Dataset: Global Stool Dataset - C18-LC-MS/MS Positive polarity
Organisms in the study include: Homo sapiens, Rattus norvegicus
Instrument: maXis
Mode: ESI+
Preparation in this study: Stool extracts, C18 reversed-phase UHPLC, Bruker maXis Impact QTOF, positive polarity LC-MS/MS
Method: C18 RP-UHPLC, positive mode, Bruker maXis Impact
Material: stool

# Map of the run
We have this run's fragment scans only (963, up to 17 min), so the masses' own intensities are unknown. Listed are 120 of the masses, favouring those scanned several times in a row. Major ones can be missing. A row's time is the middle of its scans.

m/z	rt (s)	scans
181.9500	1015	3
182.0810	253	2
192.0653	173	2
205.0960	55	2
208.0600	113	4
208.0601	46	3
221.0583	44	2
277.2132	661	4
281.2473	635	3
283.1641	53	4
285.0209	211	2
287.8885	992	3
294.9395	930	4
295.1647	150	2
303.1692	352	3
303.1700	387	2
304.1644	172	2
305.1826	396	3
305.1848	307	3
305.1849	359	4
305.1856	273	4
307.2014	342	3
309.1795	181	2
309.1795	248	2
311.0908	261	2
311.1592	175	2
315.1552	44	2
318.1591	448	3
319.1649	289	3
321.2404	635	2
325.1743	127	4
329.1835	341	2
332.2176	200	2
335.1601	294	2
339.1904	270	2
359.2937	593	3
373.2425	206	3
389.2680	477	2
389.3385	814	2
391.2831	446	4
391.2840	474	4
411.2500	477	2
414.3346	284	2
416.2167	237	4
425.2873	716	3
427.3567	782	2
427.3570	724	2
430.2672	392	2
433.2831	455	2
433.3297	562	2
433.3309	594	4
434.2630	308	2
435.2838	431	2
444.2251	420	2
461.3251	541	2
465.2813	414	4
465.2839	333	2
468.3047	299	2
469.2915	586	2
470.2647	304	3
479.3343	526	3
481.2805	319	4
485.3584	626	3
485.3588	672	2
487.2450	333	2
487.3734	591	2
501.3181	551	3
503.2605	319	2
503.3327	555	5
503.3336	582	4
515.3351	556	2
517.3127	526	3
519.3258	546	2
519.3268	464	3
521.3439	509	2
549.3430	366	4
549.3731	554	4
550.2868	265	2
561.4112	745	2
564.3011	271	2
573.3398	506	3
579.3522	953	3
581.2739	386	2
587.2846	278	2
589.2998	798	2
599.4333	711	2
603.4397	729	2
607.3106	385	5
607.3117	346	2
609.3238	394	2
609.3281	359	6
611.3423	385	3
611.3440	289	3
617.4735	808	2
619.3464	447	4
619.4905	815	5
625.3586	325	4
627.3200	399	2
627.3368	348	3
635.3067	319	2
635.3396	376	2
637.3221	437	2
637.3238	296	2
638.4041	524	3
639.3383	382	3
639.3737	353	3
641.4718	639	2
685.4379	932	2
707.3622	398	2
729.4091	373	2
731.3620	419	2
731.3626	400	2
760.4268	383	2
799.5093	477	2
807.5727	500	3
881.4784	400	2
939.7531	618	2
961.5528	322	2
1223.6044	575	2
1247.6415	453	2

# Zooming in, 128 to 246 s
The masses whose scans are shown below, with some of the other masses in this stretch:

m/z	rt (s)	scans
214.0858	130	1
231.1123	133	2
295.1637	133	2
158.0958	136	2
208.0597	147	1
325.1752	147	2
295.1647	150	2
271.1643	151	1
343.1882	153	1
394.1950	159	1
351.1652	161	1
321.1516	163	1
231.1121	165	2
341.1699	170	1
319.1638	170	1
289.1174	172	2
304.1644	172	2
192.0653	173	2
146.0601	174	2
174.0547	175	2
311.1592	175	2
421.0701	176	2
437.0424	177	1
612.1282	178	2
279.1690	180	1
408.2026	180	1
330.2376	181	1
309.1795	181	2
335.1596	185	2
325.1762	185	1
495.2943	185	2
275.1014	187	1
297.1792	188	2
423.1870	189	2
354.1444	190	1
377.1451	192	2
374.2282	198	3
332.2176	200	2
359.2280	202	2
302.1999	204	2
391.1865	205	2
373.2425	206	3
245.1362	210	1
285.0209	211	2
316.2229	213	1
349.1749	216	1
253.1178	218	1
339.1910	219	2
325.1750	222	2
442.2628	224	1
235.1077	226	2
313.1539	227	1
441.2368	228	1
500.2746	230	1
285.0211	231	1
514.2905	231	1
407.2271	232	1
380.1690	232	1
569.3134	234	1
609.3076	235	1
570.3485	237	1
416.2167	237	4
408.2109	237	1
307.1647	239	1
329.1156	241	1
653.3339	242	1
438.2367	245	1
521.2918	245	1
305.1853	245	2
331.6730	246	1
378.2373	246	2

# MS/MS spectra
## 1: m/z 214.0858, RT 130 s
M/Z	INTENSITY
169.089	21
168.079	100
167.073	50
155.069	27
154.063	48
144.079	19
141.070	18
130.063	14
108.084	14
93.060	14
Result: C13H12NO2+; most likely C13H11NO2 as [M+H]+. No structure assigned.

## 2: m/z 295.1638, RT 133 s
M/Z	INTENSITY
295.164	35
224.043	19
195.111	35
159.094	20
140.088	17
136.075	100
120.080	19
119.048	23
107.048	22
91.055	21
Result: Tentative composition C15H23N2O4+. Likely class: Carboxylic acids and derivatives.
Assigned peaks: 295.164 precursor; 195.111 C10H15N2O2+; 136.075 C8H10NO+; 120.080 C8H10N+; 119.048 C8H7O+; 107.048 C7H7O+; 91.055 C7H7+

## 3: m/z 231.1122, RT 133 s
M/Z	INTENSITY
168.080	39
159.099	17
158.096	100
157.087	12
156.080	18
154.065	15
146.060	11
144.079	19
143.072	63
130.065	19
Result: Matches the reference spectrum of Tetrahydroharman-3-carboxylic acid. Formula C13H14N2O2, ion [M+H]+, structure CC1NC(C(=O)O)Cc2c1[nH]c1ccccc21. (Alkaloids and derivatives / Harmala alkaloids).
Assigned peaks: 168.080 C12H10N+ (CH5NO2 lost); 158.096 C11H12N+ (C2H3NO2 lost); 157.087 C11H11N+•; 156.080 C11H10N+ (C2H5NO2 lost); 154.065 C11H8N+ (C2H7NO2 lost); 146.060 C9H8NO+ (C4H7NO lost); 143.072 C10H9N+•; 130.065 C9H8N+ indolylmethyl (quinolinium)

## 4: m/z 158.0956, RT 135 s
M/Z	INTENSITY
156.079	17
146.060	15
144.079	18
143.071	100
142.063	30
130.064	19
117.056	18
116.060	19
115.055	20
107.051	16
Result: Tentative composition C11H12N+. A better scan would help confirm this. Some main peaks are unassigned, so the spectrum may be mixed.

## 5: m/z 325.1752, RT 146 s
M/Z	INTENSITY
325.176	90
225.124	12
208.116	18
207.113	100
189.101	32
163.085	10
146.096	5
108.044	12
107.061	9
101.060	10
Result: Tentative composition C16H25N2O5+.
Assigned peaks: 325.176 precursor; 207.113 C11H15N2O2+; 189.101 C11H13N2O+; 146.096 C10H12N+; 108.044 C6H6NO+; 101.060 C5H9O2+

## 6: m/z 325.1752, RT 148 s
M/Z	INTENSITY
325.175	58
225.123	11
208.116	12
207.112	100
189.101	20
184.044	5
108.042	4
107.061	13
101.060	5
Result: C16H25N2O5+; most likely C16H24N2O5 as [M+H]+. No structure assigned. A better scan would help confirm this.
Assigned peaks: 325.175 precursor; 225.123 C11H17N2O3+; 207.112 C11H15N2O2+; 189.101 C11H13N2O+; 101.060 C5H9O2+

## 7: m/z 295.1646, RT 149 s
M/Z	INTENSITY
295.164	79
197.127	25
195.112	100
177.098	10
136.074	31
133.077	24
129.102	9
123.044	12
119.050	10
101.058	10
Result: C15H23N2O4+; most likely C15H22N2O4 as [M+H]+. No structure assigned. Likely class: Carboxylic acids and derivatives. A better scan would help confirm this.
Assigned peaks: 295.164 precursor; 197.127 C10H17N2O2+ (C5H6O2 lost); 195.112 C10H15N2O2+; 136.074 C8H10NO+; 129.102 C6H13N2O+; 123.044 C7H7O2+

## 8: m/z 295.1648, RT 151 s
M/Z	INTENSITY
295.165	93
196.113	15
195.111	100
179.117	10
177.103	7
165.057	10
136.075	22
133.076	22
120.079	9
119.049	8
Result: Tentative composition C15H23N2O4+. A better scan would help confirm this.

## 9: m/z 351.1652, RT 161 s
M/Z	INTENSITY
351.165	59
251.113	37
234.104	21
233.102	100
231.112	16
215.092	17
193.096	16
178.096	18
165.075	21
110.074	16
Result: C16H23N4O5+; most likely C16H22N4O5 as [M+H]+. No structure assigned.
Assigned peaks: 351.165 precursor; 251.113 C11H15N4O3+; 233.102 C11H13N4O2+; 231.112 C13H15N2O2+; 215.092 C11H11N4O+; 193.096 C10H13N2O2+; 165.075 C6H13O5+

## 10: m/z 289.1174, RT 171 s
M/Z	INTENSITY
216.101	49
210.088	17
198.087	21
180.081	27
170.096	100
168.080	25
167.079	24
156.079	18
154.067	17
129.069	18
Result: C15H17N2O4+; most likely C15H16N2O4 as [M+H]+. No structure assigned.
Assigned peaks: 216.101 C13H14NO2+ (C2H3NO2 lost); 210.088 C11H14O4+•; 180.081 C13H10N+; 170.096 C12H12N+; 168.080 C12H10N+; 156.079 C11H10N+; 129.069 C10H9+

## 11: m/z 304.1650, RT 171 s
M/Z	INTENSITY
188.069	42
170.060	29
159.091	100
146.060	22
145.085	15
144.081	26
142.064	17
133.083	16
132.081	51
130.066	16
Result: C16H22N3O3+; most likely C16H21N3O3 as [M+H]+. No structure assigned.
Assigned peaks: 170.060 C11H8NO+; 159.091 C10H11N2+; 146.060 C9H8NO+; 145.085 C7H13O3+; 144.081 C10H10N+; 142.064 C10H8N+; 132.081 C9H10N+
Structure candidates for C16H21N3O3 [M+H]+, most likely first: tryptophylvaline, CC(C)C(NC(=O)C(N)Cc1c[nH]c2ccccc12)C(=O)O: 14%; Val-trp, CC(C)C(N)C(=O)NC(Cc1c[nH]c2ccccc12)C(=O)O: 6%; 2-(2-aminopentanoylamino)-3-(1H-indol-3-yl)propanoic acid, CCCC(N)C(=O)NC(Cc1c[nH]c2ccccc12)C(=O)O: 5%; other: 75%

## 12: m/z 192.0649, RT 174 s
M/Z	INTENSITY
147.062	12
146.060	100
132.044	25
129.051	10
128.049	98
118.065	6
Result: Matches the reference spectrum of (2-oxo-2,3-dihydro-1H-indol-3-yl)acetic acid. Formula C10H9NO3, ion [M+H]+, structure O=C(O)CC1C(O)=Nc2ccccc21.
Assigned peaks: 146.060 C9H8NO+ (CH2O2 lost); 132.044 C8H6NO+ (piece *C1C(O)=Nc2ccccc21); 128.049 C9H6N+ (CH2O2 + H2O lost); 118.065 C8H8N+ (C2H2O3 lost)

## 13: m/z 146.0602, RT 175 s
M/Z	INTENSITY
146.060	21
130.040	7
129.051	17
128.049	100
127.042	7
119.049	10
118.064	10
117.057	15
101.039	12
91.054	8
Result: The ion is C9H8NO+. A better scan would help confirm this.
Assigned peaks: 146.060 precursor; 128.049 C9H6N+ (H2O lost); 119.049 C8H7O+ (HCN lost); 118.064 C8H8N+ (CO lost); 117.057 C8H7N+•; 101.039 C8H5+ (CH3NO lost); 91.054 C7H7+ (C2HNO lost)

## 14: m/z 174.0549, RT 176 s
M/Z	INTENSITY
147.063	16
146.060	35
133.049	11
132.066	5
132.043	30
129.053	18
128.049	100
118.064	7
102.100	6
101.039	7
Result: Elutes with scan 12, and the two masses fit one molecule, C10H9NO3, as [M+H]+ there and [M+H-H2O]+ here. So this ion is probably C10H8NO2+.
Assigned peaks: 146.060 C9H8NO+ (CO lost); 132.043 C8H6NO+ (C2H2O lost); 128.049 C9H6N+ (CH2O2 lost); 101.039 C8H5+ (C2H3NO2 lost)
Structure candidates, most likely first: (2-oxo-2,3-dihydro-1H-indol-3-yl)acetic acid, O=C(O)CC1C(O)=Nc2ccccc21 as [M+H-H2O]+: 8%; 1-Nitroso-2-naphthol, O=Nc1c(O)ccc2ccccc12 as [M+H]+: 6%; 2-quinolinecarboxylic acid, O=C(O)c1ccc2ccccc2n1 as [M+H]+: 4%; other: 82%

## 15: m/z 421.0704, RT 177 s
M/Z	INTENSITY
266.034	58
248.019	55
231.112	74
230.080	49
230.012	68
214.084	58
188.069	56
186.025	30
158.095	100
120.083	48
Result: Small ions: 158.095 C11H12N+. No formula scored well. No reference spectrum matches.

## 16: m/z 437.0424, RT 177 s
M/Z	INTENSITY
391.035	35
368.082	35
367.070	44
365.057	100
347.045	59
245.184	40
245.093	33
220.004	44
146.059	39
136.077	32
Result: Candidate ion formulas, none certain: C13H19N4O7P2S+ 0.10. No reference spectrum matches.

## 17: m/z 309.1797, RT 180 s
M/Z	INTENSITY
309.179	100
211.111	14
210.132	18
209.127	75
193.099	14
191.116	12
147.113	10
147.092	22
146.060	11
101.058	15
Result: Tentative composition C16H25N2O4+.
Assigned peaks: 309.179 precursor; 211.111 C15H15O+; 209.127 C11H17N2O2+; 147.113 C6H15N2O2+; 147.092 C9H11N2+; 146.060 C9H8NO+

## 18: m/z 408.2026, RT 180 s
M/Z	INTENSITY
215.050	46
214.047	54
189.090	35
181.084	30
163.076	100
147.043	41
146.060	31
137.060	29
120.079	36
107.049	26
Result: Small ions: 137.060 C8H9O2+, 107.049 C7H7O+. No formula scored well. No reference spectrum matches.

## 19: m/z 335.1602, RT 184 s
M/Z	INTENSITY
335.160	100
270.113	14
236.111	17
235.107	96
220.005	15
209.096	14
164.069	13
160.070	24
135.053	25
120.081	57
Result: Tentative composition C17H23N2O5+. A better scan would help confirm this.

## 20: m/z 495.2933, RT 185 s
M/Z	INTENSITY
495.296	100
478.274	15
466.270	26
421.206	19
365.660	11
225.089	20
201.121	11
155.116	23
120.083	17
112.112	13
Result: Tentative composition C28H39N4O4+. A better scan would help confirm this.

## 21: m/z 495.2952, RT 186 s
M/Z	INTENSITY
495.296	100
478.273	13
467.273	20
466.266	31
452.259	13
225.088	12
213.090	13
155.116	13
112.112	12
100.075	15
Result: The ion is C28H39N4O4+. A better scan would help confirm this.

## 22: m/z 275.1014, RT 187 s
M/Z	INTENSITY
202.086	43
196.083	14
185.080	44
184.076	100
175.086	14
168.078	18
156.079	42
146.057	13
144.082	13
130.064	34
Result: Small ions: 130.064 C9H8N+. Often a marker: 130.064 (indole methylene); isomers are possible. No formula scored well. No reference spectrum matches.

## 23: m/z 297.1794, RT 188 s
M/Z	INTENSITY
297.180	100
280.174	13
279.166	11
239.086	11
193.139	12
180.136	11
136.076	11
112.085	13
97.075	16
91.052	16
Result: Tentative composition C15H25N2O4+. A better scan would help confirm this.

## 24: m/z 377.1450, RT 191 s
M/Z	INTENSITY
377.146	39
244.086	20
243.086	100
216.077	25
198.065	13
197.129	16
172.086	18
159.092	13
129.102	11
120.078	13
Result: [M+H]+ of C17H20N4O6; best candidate, uncertain: Riboflavin, Cc1cc2nc3c(=O)[nH]c(=O)nc-3n(CC(O)C(O)C(O)CO)c2cc1C.
Assigned peaks: 377.146 precursor; 244.086 C16H10N3+; 216.077 C13H12O3+•; 198.065 C11H8N3O+; 197.129 C10H17N2O2+; 172.086 C10H10N3+; 129.102 C6H13N2O+
Structure candidates for C17H20N4O6 [M+H]+, most likely first: Riboflavin, Cc1cc2nc3c(=O)[nH]c(=O)nc-3n(CC(O)C(O)C(O)CO)c2cc1C: 56%; Cc1ccc2c(nc3c(=O)[nH]c(=O)nc-3n2CC(O)C(O)C(O)CO)c1C: 6%; other: 38%

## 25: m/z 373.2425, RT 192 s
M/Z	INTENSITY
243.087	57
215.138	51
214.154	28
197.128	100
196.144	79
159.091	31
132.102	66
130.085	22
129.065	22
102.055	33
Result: C17H33N4O5+; most likely C17H32N4O5 as [M+H]+. No structure assigned. A better scan would help confirm this.
Assigned peaks: 215.138 C10H19N2O3+; 214.154 C10H20N3O2+; 197.128 C10H17N2O2+; 196.144 C10H18N3O+; 159.091 C10H11N2+; 132.102 C6H14NO2+; 130.085 C6H12NO2+; 129.065 C5H9N2O2+; 102.055 C4H8NO2+

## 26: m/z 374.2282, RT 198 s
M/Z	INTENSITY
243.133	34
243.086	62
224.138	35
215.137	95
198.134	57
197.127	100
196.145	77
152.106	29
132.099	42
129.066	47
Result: Tentative composition C17H32N3O6+. A better scan would help confirm this.
Assigned peaks: 243.133 C11H19N2O4+; 243.086 C11H15O6+; 224.138 C11H18N3O2+; 215.137 C10H19N2O3+; 197.127 C10H17N2O2+; 196.145 C10H18N3O+; 152.106 C9H14NO+
Structure candidates for C17H31N3O6 [M+H]+, most likely first: Glu-Leu-Leu, CC(C)CC(NC(=O)C(CC(C)C)NC(=O)C(N)CCC(=O)O)C(=O)O: 6%; Glu-Leu-Ile, CCC(C)C(NC(=O)C(CC(C)C)NC(=O)C(N)CCC(=O)O)C(=O)O: 4%; CC(C)CC(NC(=O)C(CC(C)C)NC(=O)CCC(N)C(=O)O)C(=O)O: 4%; Glu-Ile-Leu, CCC(C)C(NC(=O)C(N)CCC(=O)O)C(=O)NC(CC(C)C)C(=O)O: 4%; other: 82%

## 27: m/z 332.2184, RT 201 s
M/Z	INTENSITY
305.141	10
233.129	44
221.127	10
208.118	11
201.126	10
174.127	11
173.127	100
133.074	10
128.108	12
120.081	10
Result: C15H30N3O5+; most likely C15H29N3O5 as [M+H]+. No structure assigned. A better scan would help confirm this.
Assigned peaks: 233.129 C13H17N2O2+; 221.127 C12H17N2O2+; 208.118 C8H18NO5+; 201.126 C14H17O+; 174.127 C12H16N+; 173.127 C8H17N2O2+

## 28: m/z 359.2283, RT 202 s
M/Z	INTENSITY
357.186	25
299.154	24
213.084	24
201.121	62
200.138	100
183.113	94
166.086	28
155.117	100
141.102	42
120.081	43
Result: Tentatively Asn-Ile-Leu, CCC(C)C(NC(=O)C(N)CC(N)=O)C(=O)NC(CC(C)C)C(=O)O or a related isomer (C16H30N4O5, [M+H]+). A better scan would help confirm this.
Assigned peaks: 200.138 C9H18N3O2+; 166.086 C9H12NO2+; 155.117 C8H15N2O+; 141.102 C7H13N2O+; 120.081 C8H10N+

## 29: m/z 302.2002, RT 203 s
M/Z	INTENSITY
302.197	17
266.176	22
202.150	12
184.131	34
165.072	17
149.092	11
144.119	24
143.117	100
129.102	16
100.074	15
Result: Small ions: 143.117 C7H15N2O+, 129.102 C6H13N2O+. No formula scored well. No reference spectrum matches.

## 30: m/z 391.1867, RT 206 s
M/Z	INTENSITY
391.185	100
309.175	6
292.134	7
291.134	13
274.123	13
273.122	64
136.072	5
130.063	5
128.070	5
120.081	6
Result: Small ions: 128.070 C6H10NO2+, 120.081 C8H10N+. No formula scored well. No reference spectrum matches.

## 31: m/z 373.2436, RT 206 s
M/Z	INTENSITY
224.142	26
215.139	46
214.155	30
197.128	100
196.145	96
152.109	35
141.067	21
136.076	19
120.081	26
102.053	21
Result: C17H33N4O5+; most likely C17H32N4O5 as [M+H]+. No structure assigned. A better scan would help confirm this.
Assigned peaks: 224.142 C16H18N+; 214.155 C10H20N3O2+; 197.128 C10H17N2O2+; 136.076 C8H10NO+; 120.081 C8H10N+

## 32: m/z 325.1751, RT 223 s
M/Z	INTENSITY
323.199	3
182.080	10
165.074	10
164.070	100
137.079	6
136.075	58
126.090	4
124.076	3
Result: Tentative composition C16H25N2O5+. This spectrum alone may not be enough to confirm it.
Assigned peaks: 182.080 C9H12NO3+; 164.070 C9H10NO2+; 136.075 C8H10NO+

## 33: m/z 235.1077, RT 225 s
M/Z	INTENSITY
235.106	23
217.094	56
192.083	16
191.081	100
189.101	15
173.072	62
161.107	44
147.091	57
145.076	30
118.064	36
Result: C12H15N2O3+; most likely C12H14N2O3 as [M+H]+. No structure assigned. A better scan would help confirm this.
Assigned peaks: 235.106 precursor; 191.081 C10H11N2O2+ (C2H4O lost); 189.101 C11H13N2O+ (CH2O2 lost); 161.107 C10H13N2+ (C2H2O3 lost); 147.091 C9H11N2+ (C3H4O3 lost); 145.076 C9H9N2+ (C3H6O3 lost); 118.064 C8H8N+

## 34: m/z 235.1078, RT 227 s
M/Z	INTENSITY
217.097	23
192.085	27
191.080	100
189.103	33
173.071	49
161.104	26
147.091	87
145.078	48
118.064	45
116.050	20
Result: C12H15N2O3+; most likely C12H14N2O3 as [M+H]+. No structure assigned. A better scan would help confirm this.
Assigned peaks: 217.097 C12H13N2O2+ (H2O lost); 191.080 C10H11N2O2+ (C2H4O lost); 173.071 C10H9N2O+ (C2H6O2 lost); 147.091 C9H11N2+ (C3H4O3 lost); 118.064 C8H8N+

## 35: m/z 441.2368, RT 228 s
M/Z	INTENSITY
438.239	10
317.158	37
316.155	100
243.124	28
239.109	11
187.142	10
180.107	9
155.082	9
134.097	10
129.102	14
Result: Tentative composition C25H33N2O5+.

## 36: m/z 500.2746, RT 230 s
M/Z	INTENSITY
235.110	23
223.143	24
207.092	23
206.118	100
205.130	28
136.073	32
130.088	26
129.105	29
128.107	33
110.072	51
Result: Tentative composition C27H38N3O6+. A better scan would help confirm this.

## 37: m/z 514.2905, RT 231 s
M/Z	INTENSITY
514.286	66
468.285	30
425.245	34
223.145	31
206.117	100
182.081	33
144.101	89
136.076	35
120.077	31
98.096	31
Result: Mass differences fit CH2O2 to 468.285. Small ions: 144.101 C7H14NO2+, 136.076 C8H10NO+, 98.096 C6H12N+. Often a marker: 136.076 (tyrosine immonium); isomers are possible. No formula scored well. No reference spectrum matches.

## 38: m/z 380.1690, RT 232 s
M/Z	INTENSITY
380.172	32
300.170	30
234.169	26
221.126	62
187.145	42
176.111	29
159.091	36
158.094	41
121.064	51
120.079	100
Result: Small ions: 159.091 C10H11N2+. Often a marker: 159.091 (tryptophan immonium); isomers are possible. No formula scored well. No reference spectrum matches.

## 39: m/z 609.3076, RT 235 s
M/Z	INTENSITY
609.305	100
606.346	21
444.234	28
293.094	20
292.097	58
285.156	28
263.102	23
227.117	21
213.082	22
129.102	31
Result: Small ions: 129.102 C6H13N2O+. No formula scored well. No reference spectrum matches.

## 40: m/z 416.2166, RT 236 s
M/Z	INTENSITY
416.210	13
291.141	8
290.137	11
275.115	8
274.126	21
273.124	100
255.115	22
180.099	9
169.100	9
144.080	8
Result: Tentative composition C22H30N3O5+.

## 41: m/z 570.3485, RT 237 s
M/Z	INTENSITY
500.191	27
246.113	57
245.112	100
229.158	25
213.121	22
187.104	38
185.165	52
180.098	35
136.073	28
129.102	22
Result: Small ions: 129.102 C6H13N2O+. No formula scored well. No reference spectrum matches.

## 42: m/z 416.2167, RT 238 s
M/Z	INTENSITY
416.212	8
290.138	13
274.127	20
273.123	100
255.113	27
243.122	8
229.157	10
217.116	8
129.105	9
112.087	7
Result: Tentative composition C22H30N3O5+.
Assigned peaks: 416.212 precursor; 290.138 C16H20NO4+; 273.123 C15H17N2O3+; 243.122 C12H19O5+; 229.157 C16H21O+; 112.087 C5H10N3+

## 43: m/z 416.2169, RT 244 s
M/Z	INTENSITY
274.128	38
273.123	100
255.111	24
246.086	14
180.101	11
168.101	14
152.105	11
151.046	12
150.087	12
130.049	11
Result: Tentative composition C22H30N3O5+.
Assigned peaks: 273.123 C15H17N2O3+; 255.111 C15H15N2O2+; 246.086 C12H12N3O3+; 168.101 C9H14NO2+; 150.087 C4H12N3O3+; 130.049 C5H8NO3+

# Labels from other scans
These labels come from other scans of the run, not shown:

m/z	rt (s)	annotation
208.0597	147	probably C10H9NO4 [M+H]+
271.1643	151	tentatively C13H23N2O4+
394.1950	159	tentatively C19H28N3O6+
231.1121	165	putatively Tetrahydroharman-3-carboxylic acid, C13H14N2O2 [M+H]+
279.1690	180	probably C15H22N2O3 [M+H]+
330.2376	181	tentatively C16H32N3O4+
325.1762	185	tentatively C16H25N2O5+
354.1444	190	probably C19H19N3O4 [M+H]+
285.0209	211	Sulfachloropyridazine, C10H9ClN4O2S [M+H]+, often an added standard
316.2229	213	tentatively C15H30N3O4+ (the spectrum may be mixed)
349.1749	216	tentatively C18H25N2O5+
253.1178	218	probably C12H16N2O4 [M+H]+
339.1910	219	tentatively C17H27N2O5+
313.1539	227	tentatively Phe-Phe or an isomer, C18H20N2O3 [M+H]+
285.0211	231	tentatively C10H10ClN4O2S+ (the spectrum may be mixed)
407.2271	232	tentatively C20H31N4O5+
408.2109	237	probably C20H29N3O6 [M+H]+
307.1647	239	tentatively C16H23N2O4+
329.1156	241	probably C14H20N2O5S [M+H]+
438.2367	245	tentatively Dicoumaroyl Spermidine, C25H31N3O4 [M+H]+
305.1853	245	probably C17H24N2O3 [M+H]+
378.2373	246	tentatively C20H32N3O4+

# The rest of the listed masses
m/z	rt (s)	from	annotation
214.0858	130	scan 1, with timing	probably [M+H-NH3]+ of the molecule that gives 231.1123 (putatively Tetrahydroharman-3-carboxylic acid)
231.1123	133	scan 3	putatively Tetrahydroharman-3-carboxylic acid, C13H14N2O2 [M+H]+
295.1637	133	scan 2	tentatively C15H23N2O4+
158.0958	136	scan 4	tentatively C11H12N+ (the spectrum may be mixed)
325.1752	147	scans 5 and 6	probably C16H24N2O5 [M+H]+
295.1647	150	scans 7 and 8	probably C15H22N2O4 [M+H]+
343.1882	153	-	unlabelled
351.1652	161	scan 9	probably C16H22N4O5 [M+H]+
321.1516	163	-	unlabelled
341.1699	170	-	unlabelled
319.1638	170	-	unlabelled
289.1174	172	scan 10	probably C15H16N2O4 [M+H]+
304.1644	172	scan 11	probably C16H21N3O3 [M+H]+
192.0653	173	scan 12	putatively (2-oxo-2,3-dihydro-1H-indol-3-yl)acetic acid, C10H9NO3 [M+H]+
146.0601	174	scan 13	probably C9H8NO+
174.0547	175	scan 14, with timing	probably [M+H-H2O]+ of the molecule that gives 192.0653 (putatively (2-oxo-2,3-dihydro-1H-indol-3-yl)acetic acid)
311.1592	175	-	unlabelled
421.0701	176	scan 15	unlabelled
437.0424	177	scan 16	unlabelled
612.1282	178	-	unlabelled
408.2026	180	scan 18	unlabelled
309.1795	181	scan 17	tentatively C16H25N2O4+
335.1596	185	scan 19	tentatively C17H23N2O5+
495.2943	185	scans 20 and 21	tentatively C28H39N4O4+
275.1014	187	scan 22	unlabelled
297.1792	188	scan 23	tentatively C15H25N2O4+
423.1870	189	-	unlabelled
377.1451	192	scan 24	tentatively Riboflavin, C17H20N4O6 [M+H]+
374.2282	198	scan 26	tentatively C17H32N3O6+
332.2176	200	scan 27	probably C15H29N3O5 [M+H]+
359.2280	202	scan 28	tentatively Asn-Ile-Leu or an isomer, C16H30N4O5 [M+H]+
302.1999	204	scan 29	unlabelled
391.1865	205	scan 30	unlabelled
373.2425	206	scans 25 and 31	probably C17H32N4O5 [M+H]+
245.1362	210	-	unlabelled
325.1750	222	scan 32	tentatively C16H25N2O5+
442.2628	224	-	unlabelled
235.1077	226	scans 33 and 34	probably C12H14N2O3 [M+H]+
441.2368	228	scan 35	tentatively C25H33N2O5+
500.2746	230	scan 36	tentatively C27H38N3O6+
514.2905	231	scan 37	unlabelled
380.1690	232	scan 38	unlabelled
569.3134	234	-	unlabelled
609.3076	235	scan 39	unlabelled
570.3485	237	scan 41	unlabelled
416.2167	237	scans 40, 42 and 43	tentatively C22H30N3O5+
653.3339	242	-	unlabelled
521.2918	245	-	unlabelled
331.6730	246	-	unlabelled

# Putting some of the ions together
- At 133 s, 2 masses probably come from one molecule, putatively Tetrahydroharman-3-carboxylic acid (C13H14N2O2): 231.1123 [M+H]+ and 214.0858 [M+H-NH3]+.
- At 173 s, 2 masses probably come from one molecule, putatively (2-oxo-2,3-dihydro-1H-indol-3-yl)acetic acid (C10H9NO3): 192.0653 [M+H]+ and 174.0547 [M+H-H2O]+.